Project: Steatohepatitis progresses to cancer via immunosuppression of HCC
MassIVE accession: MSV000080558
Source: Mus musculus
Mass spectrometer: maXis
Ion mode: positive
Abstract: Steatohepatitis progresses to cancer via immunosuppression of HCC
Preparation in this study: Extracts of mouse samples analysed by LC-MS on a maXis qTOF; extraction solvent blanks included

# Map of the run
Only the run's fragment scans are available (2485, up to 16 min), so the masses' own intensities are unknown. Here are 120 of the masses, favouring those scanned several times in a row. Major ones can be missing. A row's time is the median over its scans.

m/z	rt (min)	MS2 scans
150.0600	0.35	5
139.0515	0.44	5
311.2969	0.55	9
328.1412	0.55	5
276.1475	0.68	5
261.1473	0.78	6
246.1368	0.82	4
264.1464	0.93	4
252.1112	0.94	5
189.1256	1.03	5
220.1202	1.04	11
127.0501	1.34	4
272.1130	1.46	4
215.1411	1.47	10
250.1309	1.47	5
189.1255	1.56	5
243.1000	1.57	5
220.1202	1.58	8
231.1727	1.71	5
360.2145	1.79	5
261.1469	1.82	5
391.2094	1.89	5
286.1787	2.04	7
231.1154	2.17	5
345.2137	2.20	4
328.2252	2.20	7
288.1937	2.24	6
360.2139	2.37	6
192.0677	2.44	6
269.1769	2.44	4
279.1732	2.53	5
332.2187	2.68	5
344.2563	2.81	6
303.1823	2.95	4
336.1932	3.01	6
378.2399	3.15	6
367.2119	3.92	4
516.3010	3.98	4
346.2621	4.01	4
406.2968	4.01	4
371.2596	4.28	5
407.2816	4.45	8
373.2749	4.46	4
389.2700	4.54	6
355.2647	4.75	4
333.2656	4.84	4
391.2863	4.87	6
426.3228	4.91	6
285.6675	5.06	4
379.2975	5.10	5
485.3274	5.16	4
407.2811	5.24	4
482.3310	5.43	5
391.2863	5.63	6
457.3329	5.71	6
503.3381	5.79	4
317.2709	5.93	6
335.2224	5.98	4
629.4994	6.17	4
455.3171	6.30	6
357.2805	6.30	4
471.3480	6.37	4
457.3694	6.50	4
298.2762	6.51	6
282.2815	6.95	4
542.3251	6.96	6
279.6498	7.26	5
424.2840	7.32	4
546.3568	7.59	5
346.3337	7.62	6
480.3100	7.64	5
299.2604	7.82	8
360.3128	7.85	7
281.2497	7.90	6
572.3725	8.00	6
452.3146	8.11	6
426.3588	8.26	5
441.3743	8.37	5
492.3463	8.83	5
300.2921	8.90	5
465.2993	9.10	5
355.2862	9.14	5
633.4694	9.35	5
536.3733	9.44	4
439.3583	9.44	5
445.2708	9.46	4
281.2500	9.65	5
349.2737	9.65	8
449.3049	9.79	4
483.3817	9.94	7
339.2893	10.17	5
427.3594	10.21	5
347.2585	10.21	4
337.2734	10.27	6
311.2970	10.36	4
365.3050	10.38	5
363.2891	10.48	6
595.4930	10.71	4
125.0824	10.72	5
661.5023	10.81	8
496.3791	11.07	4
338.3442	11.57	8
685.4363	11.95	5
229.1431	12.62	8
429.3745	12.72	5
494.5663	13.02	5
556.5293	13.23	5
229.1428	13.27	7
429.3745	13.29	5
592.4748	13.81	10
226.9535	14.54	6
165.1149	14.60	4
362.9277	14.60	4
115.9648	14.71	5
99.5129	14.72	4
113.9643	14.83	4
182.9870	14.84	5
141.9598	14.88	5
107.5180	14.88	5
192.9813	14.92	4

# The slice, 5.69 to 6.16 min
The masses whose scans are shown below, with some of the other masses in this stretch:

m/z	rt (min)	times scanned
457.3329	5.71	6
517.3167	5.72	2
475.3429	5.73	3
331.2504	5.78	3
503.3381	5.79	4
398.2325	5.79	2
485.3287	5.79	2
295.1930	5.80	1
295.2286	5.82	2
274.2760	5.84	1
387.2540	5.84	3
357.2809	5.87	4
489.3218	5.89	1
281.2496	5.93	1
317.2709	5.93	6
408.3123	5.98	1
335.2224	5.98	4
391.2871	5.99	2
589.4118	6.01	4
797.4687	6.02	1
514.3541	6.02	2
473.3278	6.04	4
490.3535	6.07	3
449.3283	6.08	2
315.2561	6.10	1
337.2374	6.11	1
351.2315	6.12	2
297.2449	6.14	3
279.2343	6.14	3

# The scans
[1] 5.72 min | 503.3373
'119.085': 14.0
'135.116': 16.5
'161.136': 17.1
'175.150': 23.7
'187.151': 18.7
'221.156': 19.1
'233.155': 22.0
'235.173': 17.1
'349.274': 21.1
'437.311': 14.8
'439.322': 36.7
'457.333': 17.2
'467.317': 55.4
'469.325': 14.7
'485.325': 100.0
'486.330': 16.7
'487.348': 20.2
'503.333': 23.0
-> The ion is C30H47O6+. A better scan would help confirm this.
Assigned peaks: 135.116: C10H15+; 233.155: C15H21O2+; 349.274: C22H37O3+; 439.322: C29H43O3+ (CH2O2 + H2O lost); 457.333: C29H45O4+ (CH2O2 lost); 467.317: C30H43O4+ (2 H2O lost); 485.325: C30H45O5+ (H2O lost); 503.333: precursor
Structure candidates for C30H46O6 [M+H]+, most likely first: 0.09 Medicagenic acid, CC1(C)CCC2(C(=O)O)CCC3(C)C(=CCC4C5(C)CC(O)C(O)C(C)(C(=O)O)C5CCC43C)C2C1; 0.03 CC1CCC2(C(=O)O)CCC3(C)C(=CCC4C56COC(O)(C(O)C5)C(C)(C)C6CCC43C)C2C1(C)O; 0.03 ilexgeninA, CC1CCC2(C(=O)O)CCC3(C)C(=CCC4C5(C)CCC(O)C(C)(C(=O)O)C5CCC43C)C2C1(C)O; 0.85 none of these

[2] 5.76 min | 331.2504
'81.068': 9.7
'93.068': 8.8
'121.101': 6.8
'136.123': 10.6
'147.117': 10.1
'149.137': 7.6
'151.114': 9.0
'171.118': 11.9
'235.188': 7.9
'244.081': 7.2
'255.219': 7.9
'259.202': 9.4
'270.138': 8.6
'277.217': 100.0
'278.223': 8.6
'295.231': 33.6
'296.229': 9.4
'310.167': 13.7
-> Best ion formula, uncertain: C18H35O5+. A better scan would help confirm this.
Assigned peaks: 121.101: C9H13+; 147.117: C11H15+; 171.118: C13H15+; 277.217: C18H29O2+ (3 H2O lost)

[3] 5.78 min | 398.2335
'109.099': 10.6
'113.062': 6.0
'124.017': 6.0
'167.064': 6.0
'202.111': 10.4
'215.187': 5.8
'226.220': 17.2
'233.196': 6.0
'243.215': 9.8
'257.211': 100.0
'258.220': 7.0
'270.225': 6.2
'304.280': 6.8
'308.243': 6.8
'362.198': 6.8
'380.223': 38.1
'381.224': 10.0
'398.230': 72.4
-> Lipid: LPE 12:0 (C17H36NO7P, [M+H]+). Branching and the place of the chain on the backbone are not determined.
Assigned peaks: 124.017: C2H7NO3P+; 257.211: C15H29O3+; 380.223: C17H35NO6P+ (H2O lost); 398.230: precursor

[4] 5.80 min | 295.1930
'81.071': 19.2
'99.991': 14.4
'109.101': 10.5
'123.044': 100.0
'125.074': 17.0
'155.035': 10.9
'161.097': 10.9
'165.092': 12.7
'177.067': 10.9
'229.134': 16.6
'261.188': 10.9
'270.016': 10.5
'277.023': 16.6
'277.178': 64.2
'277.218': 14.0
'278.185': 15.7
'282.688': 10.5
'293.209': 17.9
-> Best ion formula, uncertain: C17H27O4+. A better scan would help confirm this.

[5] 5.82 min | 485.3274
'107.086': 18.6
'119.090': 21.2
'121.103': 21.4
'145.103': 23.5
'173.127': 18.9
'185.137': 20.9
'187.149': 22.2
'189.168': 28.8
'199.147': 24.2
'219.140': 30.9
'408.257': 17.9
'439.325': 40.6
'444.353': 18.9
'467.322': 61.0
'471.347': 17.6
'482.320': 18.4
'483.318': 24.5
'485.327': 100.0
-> Best ion formula, uncertain: C30H45O5+. Some main peaks are unassigned, so the spectrum may be mixed.

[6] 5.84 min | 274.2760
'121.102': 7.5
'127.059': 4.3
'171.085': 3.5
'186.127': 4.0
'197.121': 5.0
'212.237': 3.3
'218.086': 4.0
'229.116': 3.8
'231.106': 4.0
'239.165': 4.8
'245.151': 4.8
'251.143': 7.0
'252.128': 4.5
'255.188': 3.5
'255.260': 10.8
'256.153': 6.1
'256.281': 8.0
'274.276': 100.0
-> Best ion formula, uncertain: C16H36NO2+. A better scan would help confirm this.

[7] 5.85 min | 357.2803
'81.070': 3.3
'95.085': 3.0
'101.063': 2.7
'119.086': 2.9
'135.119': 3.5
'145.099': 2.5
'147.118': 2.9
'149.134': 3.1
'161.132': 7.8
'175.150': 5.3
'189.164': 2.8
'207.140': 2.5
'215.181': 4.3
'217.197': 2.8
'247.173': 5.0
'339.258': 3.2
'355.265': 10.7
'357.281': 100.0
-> The ion is C24H37O2+.

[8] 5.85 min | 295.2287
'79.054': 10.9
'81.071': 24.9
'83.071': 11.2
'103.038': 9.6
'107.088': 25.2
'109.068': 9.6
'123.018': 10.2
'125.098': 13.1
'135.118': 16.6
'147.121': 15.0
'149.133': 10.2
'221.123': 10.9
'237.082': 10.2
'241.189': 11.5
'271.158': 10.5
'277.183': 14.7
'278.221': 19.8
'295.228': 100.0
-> Best ion formula, uncertain: C18H31O3+. A better scan would help confirm this.

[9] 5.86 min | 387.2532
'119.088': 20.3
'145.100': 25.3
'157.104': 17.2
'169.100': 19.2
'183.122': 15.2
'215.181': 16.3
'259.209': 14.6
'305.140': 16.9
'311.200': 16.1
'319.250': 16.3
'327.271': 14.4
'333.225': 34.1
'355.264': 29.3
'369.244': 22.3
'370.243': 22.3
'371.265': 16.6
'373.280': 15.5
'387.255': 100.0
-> Best ion formula, uncertain: C24H35O4+.

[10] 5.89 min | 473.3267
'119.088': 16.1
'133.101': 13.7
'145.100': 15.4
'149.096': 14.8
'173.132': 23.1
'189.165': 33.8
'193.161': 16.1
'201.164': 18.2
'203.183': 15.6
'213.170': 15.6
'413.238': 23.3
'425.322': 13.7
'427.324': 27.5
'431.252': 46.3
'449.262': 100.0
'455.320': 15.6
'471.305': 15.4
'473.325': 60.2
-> Best ion formula, uncertain: C29H45O5+. Some main peaks are unassigned, so the spectrum may be mixed.

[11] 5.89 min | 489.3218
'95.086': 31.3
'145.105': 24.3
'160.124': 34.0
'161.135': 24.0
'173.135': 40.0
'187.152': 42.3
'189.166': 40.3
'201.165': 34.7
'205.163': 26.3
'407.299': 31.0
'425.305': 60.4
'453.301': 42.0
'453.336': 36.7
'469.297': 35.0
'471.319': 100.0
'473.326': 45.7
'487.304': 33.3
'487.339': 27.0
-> Mass differences fit 2 H2O to 453.301, CH2O2 + H2O to 425.305. Fragments with one fitting formula: 95.086 C7H11+. No formula scored well. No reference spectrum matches.

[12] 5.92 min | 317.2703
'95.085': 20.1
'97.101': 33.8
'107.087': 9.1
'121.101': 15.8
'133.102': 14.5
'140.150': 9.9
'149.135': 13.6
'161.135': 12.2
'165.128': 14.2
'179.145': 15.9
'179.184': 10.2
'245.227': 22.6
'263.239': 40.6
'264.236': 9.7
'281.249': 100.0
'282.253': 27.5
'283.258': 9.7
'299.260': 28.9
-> Ion C18H37O4+, likely [M+H]+ of C18H36O4; structure open.
Assigned peaks: 95.085: C7H11+; 97.101: C7H13+; 107.087: C8H11+; 121.101: C9H13+; 133.102: C10H13+; 165.128: C11H17O+; 245.227: C18H29+; 263.239: C18H31O+ (3 H2O lost); 281.249: C18H33O2+ (2 H2O lost); 299.260: C18H35O3+ (H2O lost)
Structure candidates for C18H36O4 [M+H]+, most likely first: 0.11 9,10-Dihydroxystearic acid, CCCCCCCCC(O)C(O)CCCCCCCC(=O)O; 0.08 10,13-dihydroxyoctadecanoic acid, CCCCCC(O)CCC(O)CCCCCCCCC(=O)O; 0.06 8,11-dihydroxyoctadecanoic acid, CCCCCCCC(O)CCC(O)CCCCCCC(=O)O; 0.06 10,12-dihydroxyoctadecanoic acid, CCCCCCC(O)CC(O)CCCCCCCCC(=O)O; 0.05 9,12-dihydroxy stearic acid, CCCCCCC(O)CCC(O)CCCCCCCC(=O)O; 0.64 none of these

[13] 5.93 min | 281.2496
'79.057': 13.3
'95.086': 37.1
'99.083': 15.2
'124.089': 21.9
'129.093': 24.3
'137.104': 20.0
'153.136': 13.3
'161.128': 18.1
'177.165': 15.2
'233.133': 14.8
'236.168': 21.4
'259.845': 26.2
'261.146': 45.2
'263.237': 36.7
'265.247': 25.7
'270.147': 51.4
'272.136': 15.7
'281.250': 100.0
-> The ion is C18H33O2+. A better scan would help confirm this. Some main peaks are unassigned, so the spectrum may be mixed.

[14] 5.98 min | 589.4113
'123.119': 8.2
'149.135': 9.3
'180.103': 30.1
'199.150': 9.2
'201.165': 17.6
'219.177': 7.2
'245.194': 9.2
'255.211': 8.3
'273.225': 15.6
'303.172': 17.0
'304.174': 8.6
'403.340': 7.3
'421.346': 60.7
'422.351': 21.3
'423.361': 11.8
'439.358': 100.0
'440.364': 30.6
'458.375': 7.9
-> The ion is C35H57O7+. A better scan would help confirm this.
Assigned peaks: 199.150: C15H19+; 201.165: C15H21+; 255.211: C19H27+; 421.346: C30H45O+; 439.358: C30H47O2+; 440.364: C30H48O2+•

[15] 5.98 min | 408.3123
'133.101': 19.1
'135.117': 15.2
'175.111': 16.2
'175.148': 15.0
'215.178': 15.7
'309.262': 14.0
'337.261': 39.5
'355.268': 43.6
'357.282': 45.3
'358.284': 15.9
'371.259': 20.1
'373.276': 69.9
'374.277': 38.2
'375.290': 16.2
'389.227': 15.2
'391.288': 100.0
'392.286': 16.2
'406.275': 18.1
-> The ion is C24H42NO4+.

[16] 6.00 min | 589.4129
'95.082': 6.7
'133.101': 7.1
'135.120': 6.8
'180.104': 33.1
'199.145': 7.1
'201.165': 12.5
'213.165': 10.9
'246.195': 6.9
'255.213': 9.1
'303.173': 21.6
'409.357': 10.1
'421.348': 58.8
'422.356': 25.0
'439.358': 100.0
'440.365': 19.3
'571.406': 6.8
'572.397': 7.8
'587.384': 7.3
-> The ion is C35H57O7+.
Assigned peaks: 133.101: C10H13+; 201.165: C15H21+; 213.165: C16H21+; 421.348: C30H45O+; 422.356: C30H46O+•; 439.358: C30H47O2+; 440.365: C30H48O2+•

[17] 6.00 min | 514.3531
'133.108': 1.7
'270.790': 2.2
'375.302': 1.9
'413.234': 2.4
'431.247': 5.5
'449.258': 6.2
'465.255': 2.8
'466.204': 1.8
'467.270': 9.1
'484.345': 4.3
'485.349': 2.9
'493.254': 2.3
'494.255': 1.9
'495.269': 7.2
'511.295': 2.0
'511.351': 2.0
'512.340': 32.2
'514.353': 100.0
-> Formula candidates: C31H48NO5+ 0.09. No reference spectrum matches.

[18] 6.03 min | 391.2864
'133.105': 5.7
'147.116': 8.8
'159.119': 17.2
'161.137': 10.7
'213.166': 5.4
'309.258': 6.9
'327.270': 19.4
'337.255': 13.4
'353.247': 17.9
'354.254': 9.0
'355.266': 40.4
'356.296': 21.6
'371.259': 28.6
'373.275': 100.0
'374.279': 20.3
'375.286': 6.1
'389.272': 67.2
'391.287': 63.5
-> The ion is C24H39O4+.

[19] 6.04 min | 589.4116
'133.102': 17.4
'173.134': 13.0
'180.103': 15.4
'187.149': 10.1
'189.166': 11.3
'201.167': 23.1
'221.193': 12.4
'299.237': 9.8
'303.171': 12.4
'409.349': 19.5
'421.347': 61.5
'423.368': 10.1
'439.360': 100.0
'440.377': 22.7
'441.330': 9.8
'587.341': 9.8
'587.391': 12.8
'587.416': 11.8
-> The ion is C35H57O7+.
Assigned peaks: 133.102: C10H13+; 187.149: C14H19+; 299.237: C21H31O+; 409.349: C29H45O+; 421.347: C30H45O+; 439.360: C30H47O2+

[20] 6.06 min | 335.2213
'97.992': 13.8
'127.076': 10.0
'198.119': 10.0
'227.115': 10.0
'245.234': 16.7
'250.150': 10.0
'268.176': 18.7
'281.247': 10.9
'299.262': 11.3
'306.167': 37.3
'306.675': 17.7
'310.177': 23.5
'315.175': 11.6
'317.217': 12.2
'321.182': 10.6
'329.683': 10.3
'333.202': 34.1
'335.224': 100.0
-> Best ion formula, uncertain: C20H31O4+. A better scan would help confirm this. Some main peaks are unassigned, so the spectrum may be mixed.

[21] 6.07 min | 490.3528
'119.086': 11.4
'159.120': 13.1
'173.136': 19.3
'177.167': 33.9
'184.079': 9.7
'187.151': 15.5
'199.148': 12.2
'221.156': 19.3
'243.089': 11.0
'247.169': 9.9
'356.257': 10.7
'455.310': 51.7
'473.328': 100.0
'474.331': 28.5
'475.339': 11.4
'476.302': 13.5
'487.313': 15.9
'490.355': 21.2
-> Best ion formula, uncertain: C29H48NO5+.

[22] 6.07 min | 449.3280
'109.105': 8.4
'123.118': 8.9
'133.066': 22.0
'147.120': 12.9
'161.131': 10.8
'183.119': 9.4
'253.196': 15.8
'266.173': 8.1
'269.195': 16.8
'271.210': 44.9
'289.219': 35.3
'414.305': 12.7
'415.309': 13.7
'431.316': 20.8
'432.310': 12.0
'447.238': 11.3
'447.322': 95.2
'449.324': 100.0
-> Mass differences fit H2O to 431.316. No formula scored well. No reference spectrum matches.

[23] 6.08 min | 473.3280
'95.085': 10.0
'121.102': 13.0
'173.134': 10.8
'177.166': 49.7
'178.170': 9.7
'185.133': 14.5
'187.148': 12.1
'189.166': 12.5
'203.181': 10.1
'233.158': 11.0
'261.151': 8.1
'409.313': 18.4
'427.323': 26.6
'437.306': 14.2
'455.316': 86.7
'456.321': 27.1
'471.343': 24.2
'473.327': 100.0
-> The ion is C29H45O5+.
Assigned peaks: 121.102: C9H13+; 185.133: C14H17+; 187.148: C14H19+; 203.181: C15H23+; 409.313: C28H41O2+ (CH2O2 + H2O lost); 427.323: C28H43O3+ (CH2O2 lost); 437.306: C29H41O3+ (2 H2O lost); 455.316: C29H43O4+ (H2O lost); 473.327: precursor

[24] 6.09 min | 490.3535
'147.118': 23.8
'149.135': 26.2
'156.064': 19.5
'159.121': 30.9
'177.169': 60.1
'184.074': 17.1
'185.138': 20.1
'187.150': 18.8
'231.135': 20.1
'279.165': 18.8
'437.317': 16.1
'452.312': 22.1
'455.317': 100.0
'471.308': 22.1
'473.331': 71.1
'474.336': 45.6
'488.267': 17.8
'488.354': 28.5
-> Best ion formula, uncertain: C29H48NO5+.

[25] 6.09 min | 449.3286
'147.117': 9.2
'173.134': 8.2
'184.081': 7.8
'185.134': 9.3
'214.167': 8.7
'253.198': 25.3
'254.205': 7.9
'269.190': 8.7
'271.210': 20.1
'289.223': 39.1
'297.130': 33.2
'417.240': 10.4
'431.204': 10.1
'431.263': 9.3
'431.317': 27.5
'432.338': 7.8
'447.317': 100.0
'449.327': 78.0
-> Best ion formula, uncertain: C27H45O5+. Some main peaks are unassigned, so the spectrum may be mixed.

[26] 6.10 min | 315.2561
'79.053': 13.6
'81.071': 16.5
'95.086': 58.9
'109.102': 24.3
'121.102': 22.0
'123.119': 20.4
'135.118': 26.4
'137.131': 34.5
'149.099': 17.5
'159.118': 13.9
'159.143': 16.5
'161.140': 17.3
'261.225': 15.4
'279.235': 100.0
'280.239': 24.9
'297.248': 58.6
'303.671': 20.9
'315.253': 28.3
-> Best ion formula, uncertain: C18H35O4+. A better scan would help confirm this.

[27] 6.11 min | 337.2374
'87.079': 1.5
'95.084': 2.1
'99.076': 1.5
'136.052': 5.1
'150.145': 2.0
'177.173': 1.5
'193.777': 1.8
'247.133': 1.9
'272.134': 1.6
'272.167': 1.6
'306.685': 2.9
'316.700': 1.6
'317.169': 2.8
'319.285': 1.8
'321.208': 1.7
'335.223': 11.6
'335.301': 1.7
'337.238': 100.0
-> Best ion formula, uncertain: C18H34NaO4+. Another ion of the same compound would help confirm this.

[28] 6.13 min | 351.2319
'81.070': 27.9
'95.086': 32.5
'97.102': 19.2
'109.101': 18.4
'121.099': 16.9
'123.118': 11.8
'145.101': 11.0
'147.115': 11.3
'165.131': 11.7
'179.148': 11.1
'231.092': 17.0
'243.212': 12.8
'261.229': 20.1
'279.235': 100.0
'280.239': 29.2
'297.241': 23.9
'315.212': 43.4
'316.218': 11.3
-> Mass differences fit 2 H2O to 315.212. Fragments with one fitting formula: 145.101 C11H13+, 123.118 C9H15+, 109.101 C8H13+, 97.102 C7H13+, 95.086 C7H11+, 81.070 C6H9+. No formula scored well. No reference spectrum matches.

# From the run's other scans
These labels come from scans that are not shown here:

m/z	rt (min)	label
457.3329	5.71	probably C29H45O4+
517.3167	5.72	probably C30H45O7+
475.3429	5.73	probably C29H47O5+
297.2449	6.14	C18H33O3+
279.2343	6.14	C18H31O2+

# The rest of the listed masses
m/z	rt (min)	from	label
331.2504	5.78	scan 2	tentatively C18H35O5+
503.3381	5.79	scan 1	probably C30H47O6+
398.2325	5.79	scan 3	LPE 12:0, C17H36NO7P [M+H]+
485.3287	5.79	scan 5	tentatively C30H45O5+ (the spectrum may be mixed)
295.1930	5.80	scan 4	tentatively C17H27O4+
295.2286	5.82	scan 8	tentatively C18H31O3+
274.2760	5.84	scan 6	tentatively C16H36NO2+
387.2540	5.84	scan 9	tentatively C24H35O4+
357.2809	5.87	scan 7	probably C24H37O2+
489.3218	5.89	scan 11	unknown
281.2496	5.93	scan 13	probably C18H33O2+ (the spectrum may be mixed)
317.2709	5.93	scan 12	probably C18H36O4 [M+H]+
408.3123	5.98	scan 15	probably C24H42NO4+
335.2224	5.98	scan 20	tentatively C20H31O4+ (the spectrum may be mixed)
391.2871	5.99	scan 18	probably C24H39O4+
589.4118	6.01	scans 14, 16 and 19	probably C35H57O7+
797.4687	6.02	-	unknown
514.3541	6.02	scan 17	unknown
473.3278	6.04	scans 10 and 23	tentatively C29H45O5+ (the spectrum may be mixed)
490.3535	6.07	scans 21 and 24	tentatively C29H48NO5+
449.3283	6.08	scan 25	tentatively C27H45O5+ (the spectrum may be mixed)
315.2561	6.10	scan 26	tentatively C18H35O4+
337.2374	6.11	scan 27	tentatively C18H34NaO4+
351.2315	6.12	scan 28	unknown